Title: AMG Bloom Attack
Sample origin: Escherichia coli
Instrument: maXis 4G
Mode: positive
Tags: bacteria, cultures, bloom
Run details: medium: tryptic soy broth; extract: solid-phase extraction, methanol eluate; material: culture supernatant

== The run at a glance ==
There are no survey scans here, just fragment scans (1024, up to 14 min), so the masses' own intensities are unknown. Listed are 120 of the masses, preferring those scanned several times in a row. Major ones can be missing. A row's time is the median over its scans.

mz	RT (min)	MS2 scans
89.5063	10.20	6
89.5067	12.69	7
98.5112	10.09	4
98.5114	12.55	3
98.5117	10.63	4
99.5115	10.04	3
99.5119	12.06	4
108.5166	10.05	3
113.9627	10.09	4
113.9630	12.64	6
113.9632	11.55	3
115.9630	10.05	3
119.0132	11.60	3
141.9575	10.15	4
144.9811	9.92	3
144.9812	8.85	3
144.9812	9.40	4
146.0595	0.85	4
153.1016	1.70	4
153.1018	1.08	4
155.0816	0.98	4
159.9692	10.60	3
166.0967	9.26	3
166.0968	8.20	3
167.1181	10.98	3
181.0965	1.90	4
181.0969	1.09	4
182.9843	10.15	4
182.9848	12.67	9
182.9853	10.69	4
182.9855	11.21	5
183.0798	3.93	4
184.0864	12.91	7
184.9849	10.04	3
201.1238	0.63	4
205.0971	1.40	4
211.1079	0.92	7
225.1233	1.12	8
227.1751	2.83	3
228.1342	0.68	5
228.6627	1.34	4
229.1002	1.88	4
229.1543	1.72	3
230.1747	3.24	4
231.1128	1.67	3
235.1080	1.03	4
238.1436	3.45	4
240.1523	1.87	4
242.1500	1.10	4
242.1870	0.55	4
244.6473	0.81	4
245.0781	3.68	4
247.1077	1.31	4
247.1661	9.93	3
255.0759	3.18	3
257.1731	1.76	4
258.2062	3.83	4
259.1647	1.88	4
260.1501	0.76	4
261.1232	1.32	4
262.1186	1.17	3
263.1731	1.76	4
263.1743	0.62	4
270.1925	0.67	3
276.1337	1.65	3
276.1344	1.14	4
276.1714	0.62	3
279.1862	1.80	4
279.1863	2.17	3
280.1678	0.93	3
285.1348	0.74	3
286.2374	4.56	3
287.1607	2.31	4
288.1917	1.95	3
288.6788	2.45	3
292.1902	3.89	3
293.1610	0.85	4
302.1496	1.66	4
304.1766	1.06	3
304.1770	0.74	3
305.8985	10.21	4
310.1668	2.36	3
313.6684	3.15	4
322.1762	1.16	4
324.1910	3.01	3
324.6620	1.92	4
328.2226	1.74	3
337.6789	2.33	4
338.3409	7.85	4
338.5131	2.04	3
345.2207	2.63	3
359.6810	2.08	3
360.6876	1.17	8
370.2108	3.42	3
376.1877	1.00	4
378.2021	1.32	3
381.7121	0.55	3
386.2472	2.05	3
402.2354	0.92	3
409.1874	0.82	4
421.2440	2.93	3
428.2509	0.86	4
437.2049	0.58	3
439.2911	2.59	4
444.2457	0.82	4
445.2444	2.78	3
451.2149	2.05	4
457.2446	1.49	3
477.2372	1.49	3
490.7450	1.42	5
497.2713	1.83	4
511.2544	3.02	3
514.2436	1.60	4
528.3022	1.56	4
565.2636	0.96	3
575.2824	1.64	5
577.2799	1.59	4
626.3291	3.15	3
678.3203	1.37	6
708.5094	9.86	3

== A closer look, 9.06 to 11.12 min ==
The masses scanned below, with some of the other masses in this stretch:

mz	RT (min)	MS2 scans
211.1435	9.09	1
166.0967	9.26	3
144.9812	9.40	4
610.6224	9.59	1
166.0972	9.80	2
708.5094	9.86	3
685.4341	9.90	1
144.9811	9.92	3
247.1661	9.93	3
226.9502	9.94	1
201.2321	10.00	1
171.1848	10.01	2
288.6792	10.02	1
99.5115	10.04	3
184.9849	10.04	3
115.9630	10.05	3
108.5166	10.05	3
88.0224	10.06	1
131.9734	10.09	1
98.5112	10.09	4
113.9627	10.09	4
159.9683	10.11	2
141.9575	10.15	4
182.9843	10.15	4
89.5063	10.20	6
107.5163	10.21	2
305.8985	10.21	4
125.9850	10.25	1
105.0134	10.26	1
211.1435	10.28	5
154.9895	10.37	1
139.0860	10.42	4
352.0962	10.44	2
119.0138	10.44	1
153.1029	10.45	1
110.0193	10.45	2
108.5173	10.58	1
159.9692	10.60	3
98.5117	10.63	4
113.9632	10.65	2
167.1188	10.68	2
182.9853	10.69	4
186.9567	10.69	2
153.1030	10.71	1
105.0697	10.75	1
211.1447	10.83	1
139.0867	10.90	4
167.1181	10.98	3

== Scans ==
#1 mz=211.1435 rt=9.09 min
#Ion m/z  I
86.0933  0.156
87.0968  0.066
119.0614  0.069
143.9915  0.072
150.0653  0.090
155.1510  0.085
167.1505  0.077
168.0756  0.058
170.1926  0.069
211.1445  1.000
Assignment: The ion is C11H19N2O2+. A better scan would help confirm this.

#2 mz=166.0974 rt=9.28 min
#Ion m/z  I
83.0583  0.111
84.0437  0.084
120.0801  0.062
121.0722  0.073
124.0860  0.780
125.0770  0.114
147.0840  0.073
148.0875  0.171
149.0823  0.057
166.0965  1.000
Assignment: Ion C8H12N3O+, likely [M+H]+ of C8H11N3O; structure open. (p = 0.89). Class: Organonitrogen compounds. A better scan would help confirm this.
Candidates for C8H11N3O [M+H]+, with the chance of each:
- N-(2,5-dimethylpyrimidin-4-yl)acetamide, CC(=O)Nc1nc(C)ncc1C (in silico) 6%
- N-(2,6-dimethylpyrimidin-4-yl)acetamide, CC(=O)Nc1cc(C)nc(C)n1 (in silico) 5%
- N-(4,6-dimethylpyrimidin-2-yl)acetamide, CC(=O)Nc1nc(C)cc(C)n1 5%
- something else 84%
Peak formulas, by exact mass:
- 166.0965 = C8H12N3O+ precursor
- 124.0860 = C6H10N3+ (loss of C2H2O)
- 84.0437 = C4H6NO+ (loss of C4H6N2)

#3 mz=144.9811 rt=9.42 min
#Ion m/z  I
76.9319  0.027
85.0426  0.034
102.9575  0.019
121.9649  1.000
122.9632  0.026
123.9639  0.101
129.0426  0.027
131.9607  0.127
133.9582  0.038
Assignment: Reads as inorganic or metal-containing ion. (p = 0.80)

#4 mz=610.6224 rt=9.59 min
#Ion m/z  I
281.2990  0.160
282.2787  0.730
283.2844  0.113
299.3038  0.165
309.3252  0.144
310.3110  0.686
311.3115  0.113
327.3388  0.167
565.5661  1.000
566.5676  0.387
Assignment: Best ion formula, uncertain: C38H80N3O2+. Another ion of the same compound would help confirm this. (p = 0.87).
Peak formulas, by exact mass:
- 565.5661 = C36H73N2O2+ (loss of C2H7N)
- 309.3252 = C20H41N2+
- 299.3038 = C18H39N2O+
- 282.2787 = C18H36NO+

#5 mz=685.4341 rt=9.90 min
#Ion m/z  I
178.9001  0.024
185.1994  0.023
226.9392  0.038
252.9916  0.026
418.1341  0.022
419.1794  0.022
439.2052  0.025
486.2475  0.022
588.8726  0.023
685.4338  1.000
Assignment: Best ion formula, uncertain: C42H63NaO4P+. Another ion of the same compound would help confirm this.

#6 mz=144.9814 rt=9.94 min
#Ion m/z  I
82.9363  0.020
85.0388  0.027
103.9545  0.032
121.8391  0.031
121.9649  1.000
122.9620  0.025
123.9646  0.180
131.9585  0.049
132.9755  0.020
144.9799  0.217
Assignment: Reads as inorganic or metal-containing ion. (p = 0.80)

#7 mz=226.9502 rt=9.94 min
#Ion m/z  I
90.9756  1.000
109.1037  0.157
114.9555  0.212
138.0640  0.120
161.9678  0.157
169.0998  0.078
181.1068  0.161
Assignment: Reads as salt cluster ion. A better scan would help confirm this. (p = 0.95)

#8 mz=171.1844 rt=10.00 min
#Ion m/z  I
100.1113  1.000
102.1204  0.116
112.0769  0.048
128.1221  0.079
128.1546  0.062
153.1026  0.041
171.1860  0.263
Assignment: Ion C10H23N2+, likely [M+H]+ of C10H22N2; structure open. A better scan would help confirm this. (p = 0.84).
Peak formulas, by exact mass:
- 171.1860 = C10H23N2+ precursor
- 100.1113 = C6H14N+ (loss of C4H9N)

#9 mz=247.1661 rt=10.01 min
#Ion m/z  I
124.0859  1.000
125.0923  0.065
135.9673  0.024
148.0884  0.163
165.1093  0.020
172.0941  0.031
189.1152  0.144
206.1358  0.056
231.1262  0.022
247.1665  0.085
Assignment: Best ion formula, uncertain: C12H19N6+. A better scan would help confirm this. (p = 0.89).
Peak formulas, by exact mass:
- 247.1665 = C12H19N6+ precursor
- 124.0859 = C6H10N3+

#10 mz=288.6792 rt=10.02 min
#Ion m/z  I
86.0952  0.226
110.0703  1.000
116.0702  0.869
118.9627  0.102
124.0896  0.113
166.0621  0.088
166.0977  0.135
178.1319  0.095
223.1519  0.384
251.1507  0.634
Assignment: Fragments with one fitting formula: 86.0952 C5H12N+.

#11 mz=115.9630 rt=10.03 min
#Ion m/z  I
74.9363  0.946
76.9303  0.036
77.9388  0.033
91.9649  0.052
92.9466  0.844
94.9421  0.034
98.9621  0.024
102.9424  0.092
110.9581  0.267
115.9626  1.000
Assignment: Reads as inorganic or metal-containing ion. A better scan would help confirm this. (p = 0.76)

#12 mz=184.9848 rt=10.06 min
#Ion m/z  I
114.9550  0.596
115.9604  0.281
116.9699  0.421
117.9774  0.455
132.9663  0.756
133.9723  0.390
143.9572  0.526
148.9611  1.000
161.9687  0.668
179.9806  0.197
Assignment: Reads as inorganic or metal-containing ion. (p = 0.80)

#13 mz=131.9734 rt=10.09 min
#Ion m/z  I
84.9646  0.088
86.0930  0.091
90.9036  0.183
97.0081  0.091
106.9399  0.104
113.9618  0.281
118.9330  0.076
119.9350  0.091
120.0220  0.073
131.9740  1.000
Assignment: Reads as inorganic or metal-containing ion. A better scan would help confirm this. (p = 0.76)

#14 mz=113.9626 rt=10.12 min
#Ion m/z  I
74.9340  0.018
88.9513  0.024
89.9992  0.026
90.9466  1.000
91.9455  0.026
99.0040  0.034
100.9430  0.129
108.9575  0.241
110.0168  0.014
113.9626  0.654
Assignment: Reads as inorganic or metal-containing ion. (p = 0.80)

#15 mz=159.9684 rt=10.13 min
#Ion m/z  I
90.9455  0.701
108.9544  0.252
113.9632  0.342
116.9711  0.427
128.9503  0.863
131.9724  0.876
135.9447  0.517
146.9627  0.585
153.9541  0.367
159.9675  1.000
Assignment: Reads as inorganic or metal-containing ion. A better scan would help confirm this. (p = 0.78)

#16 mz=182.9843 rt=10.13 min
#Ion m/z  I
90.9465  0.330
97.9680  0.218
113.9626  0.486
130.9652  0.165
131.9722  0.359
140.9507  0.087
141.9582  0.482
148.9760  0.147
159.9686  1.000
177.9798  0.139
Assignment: Reads as inorganic or metal-containing ion. (p = 0.80)

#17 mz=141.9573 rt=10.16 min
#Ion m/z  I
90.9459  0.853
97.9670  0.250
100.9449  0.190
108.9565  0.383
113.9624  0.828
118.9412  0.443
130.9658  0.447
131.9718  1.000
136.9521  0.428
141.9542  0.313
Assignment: Reads as inorganic or metal-containing ion. (p = 0.80)

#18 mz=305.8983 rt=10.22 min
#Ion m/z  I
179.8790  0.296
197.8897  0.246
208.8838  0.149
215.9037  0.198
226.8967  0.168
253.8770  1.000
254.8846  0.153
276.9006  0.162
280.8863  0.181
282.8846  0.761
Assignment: Reads as inorganic or metal-containing ion. (p = 0.80)

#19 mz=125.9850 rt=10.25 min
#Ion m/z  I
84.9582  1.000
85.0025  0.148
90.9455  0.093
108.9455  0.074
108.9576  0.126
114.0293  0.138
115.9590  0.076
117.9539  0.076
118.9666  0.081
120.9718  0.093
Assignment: Reads as inorganic or metal-containing ion. A better scan would help confirm this. (p = 0.74)

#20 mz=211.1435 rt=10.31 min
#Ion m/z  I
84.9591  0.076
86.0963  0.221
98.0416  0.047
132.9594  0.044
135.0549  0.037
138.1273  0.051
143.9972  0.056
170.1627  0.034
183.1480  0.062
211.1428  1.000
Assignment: [M+H]+ of C11H18N2O2; a weak lead is Cyclo(proline-leucine), CC(C)CC1NC(=O)C2CCCN2C1=O or something close to it.

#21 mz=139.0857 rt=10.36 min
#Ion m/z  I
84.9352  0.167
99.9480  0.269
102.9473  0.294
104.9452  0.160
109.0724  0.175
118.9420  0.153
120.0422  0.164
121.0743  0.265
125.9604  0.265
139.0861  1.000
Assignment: Best ion formula, uncertain: C7H11N2O+. A better scan would help confirm this. Some main peaks are unassigned, so the spectrum may be mixed.

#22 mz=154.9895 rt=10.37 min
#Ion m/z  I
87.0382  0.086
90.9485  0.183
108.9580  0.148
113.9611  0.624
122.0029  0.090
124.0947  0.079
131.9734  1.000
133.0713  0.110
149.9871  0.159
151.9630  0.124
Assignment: Reads as inorganic or metal-containing ion. (p = 0.80)

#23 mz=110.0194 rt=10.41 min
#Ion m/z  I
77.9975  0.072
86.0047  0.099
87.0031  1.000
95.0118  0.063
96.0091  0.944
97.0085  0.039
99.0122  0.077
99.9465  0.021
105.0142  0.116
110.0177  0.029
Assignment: Reads as inorganic or metal-containing ion. A better scan would help confirm this. (p = 0.90)

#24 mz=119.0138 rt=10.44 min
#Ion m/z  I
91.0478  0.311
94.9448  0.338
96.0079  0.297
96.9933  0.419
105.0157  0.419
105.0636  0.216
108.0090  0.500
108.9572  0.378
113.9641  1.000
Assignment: Reads as inorganic or metal-containing ion. A better scan would help confirm this. (p = 0.72)

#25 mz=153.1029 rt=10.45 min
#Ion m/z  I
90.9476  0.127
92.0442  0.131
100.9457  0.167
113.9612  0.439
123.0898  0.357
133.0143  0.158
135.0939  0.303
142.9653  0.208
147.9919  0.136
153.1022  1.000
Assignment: The ion is C8H13N2O+. A better scan would help confirm this.

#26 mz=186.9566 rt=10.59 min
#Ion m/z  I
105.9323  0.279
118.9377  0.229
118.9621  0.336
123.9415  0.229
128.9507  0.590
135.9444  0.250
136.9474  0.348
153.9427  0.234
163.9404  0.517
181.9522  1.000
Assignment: Reads as inorganic or metal-containing ion. A better scan would help confirm this. (p = 0.78)

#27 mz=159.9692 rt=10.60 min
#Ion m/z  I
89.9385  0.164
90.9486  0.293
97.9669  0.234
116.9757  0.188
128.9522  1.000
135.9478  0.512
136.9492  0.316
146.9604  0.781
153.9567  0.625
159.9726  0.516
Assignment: Reads as inorganic or metal-containing ion. (p = 0.80)

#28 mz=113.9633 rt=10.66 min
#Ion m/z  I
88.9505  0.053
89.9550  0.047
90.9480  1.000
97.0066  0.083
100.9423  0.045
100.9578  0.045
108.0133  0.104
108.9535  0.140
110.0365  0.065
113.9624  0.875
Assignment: Reads as inorganic or metal-containing ion. (p = 0.80)

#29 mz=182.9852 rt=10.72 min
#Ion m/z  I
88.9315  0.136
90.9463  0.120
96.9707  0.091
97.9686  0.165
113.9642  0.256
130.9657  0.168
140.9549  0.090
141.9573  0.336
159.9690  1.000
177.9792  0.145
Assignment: Reads as inorganic or metal-containing ion. (p = 0.80)

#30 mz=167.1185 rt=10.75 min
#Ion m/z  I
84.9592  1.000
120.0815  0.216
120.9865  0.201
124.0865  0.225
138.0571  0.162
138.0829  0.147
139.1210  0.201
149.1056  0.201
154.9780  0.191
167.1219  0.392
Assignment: Best ion formula, uncertain: C9H15N2O+. A better scan would help confirm this. Some main peaks are unassigned, so the spectrum may be mixed.

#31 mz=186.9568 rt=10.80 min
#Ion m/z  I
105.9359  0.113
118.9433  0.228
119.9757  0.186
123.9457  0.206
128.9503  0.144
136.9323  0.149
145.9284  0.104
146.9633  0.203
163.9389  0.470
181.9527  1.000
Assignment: Best ion formula, uncertain: C4H5Cl2O4+. A better scan would help confirm this. Some main peaks are unassigned, so the spectrum may be mixed.

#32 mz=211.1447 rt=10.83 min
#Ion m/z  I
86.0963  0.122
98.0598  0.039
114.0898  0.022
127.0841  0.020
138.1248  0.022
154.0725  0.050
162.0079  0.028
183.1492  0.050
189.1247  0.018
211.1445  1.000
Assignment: [M+H]+ of C11H18N2O2; a weak lead is Cyclo(proline-leucine), CC(C)CC1NC(=O)C2CCCN2C1=O or something close to it. (p = 0.58).
Peak formulas, by exact mass:
- 211.1445 = C11H19N2O2+ precursor
- 183.1492 = C10H19N2O+ (loss of CO)
- 154.0725 = C7H10N2O2+•
- 114.0898 = C6H12NO+ (loss of C5H7NO)
- 98.0598 = C5H8NO+
- 86.0963 = C5H12N+

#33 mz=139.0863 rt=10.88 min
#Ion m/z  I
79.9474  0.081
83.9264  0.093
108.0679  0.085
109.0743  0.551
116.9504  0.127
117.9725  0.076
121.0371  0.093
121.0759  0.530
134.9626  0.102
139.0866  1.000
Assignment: Ion C7H11N2O+, likely [M+H]+ of C7H10N2O; structure open.

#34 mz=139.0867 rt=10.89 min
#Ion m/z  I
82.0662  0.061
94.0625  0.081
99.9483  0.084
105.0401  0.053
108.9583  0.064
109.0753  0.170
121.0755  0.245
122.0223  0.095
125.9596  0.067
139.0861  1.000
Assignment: Ion C7H11N2O+, likely [M+H]+ of C7H10N2O; structure open.

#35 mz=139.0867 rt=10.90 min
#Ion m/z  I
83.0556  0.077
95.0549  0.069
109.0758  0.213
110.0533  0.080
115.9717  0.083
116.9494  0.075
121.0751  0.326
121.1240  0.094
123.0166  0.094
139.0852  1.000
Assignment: Ion C7H11N2O+, likely [M+H]+ of C7H10N2O; structure open.

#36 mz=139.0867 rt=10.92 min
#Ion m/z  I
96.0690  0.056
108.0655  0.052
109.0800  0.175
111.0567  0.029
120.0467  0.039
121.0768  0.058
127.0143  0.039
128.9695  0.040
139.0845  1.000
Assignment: The ion is C7H11N2O+. A better scan would help confirm this.

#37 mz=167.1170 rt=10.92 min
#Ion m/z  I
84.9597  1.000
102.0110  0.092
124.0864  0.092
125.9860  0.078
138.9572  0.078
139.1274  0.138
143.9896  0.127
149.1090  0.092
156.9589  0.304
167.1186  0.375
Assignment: Best ion formula, uncertain: C9H15N2O+. A better scan would help confirm this. Some main peaks are unassigned, so the spectrum may be mixed.

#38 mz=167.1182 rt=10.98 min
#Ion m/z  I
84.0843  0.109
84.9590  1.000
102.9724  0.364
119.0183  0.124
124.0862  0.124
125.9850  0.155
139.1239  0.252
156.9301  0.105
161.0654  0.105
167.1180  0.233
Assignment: Best ion formula, uncertain: C9H15N2O+. A better scan would help confirm this. Some main peaks are unassigned, so the spectrum may be mixed.

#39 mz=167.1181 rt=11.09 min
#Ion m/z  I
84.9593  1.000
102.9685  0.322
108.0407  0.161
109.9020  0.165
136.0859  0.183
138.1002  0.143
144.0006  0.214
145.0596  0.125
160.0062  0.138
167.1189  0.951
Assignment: No confident match or formula.

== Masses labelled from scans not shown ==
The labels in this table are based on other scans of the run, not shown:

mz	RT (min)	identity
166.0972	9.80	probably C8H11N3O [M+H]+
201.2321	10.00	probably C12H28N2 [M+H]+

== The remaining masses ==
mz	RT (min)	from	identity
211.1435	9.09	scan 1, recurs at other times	probably C11H19N2O2+ (perhaps background, or a peak's tail)
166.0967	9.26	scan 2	probably C8H11N3O [M+H]+
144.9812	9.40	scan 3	probably an inorganic or metal-containing ion
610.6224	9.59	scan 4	tentatively C38H80N3O2+
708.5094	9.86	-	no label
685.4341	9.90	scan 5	tentatively C42H63NaO4P+
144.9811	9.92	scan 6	probably an inorganic or metal-containing ion
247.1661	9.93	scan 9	tentatively C12H19N6+
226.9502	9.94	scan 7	probably a salt cluster ion
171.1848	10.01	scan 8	probably C10H22N2 [M+H]+
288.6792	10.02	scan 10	no label
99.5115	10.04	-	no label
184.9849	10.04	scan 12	probably an inorganic or metal-containing ion
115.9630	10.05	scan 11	probably an inorganic or metal-containing ion
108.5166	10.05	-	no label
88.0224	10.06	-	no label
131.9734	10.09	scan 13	probably an inorganic or metal-containing ion
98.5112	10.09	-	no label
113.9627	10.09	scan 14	probably an inorganic or metal-containing ion
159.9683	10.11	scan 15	probably an inorganic or metal-containing ion
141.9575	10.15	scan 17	probably an inorganic or metal-containing ion
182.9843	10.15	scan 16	probably an inorganic or metal-containing ion
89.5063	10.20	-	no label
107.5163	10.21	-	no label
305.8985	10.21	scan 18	probably an inorganic or metal-containing ion
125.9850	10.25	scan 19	probably an inorganic or metal-containing ion
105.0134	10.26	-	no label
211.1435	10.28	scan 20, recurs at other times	tentatively Cyclo(proline-leucine) or an isomer, C11H18N2O2 [M+H]+ (perhaps background, or a peak's tail)
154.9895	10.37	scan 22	probably an inorganic or metal-containing ion
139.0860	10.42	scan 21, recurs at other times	tentatively C7H11N2O+ (the spectrum may be mixed) (perhaps background, or a peak's tail)
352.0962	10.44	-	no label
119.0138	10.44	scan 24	probably an inorganic or metal-containing ion
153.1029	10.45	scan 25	probably C8H13N2O+
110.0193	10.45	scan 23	probably an inorganic or metal-containing ion
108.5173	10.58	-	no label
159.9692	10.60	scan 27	probably an inorganic or metal-containing ion
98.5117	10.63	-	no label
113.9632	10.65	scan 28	probably an inorganic or metal-containing ion
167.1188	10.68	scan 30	tentatively C9H15N2O+ (the spectrum may be mixed)
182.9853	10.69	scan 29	probably an inorganic or metal-containing ion
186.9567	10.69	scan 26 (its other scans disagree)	probably an inorganic or metal-containing ion
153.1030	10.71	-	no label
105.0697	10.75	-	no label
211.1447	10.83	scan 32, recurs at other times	tentatively Cyclo(proline-leucine) or an isomer, C11H18N2O2 [M+H]+ (perhaps background, or a peak's tail)
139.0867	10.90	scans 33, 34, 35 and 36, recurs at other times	probably C7H10N2O [M+H]+ (perhaps background, or a peak's tail)
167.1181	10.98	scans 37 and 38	tentatively C9H15N2O+ (the spectrum may be mixed)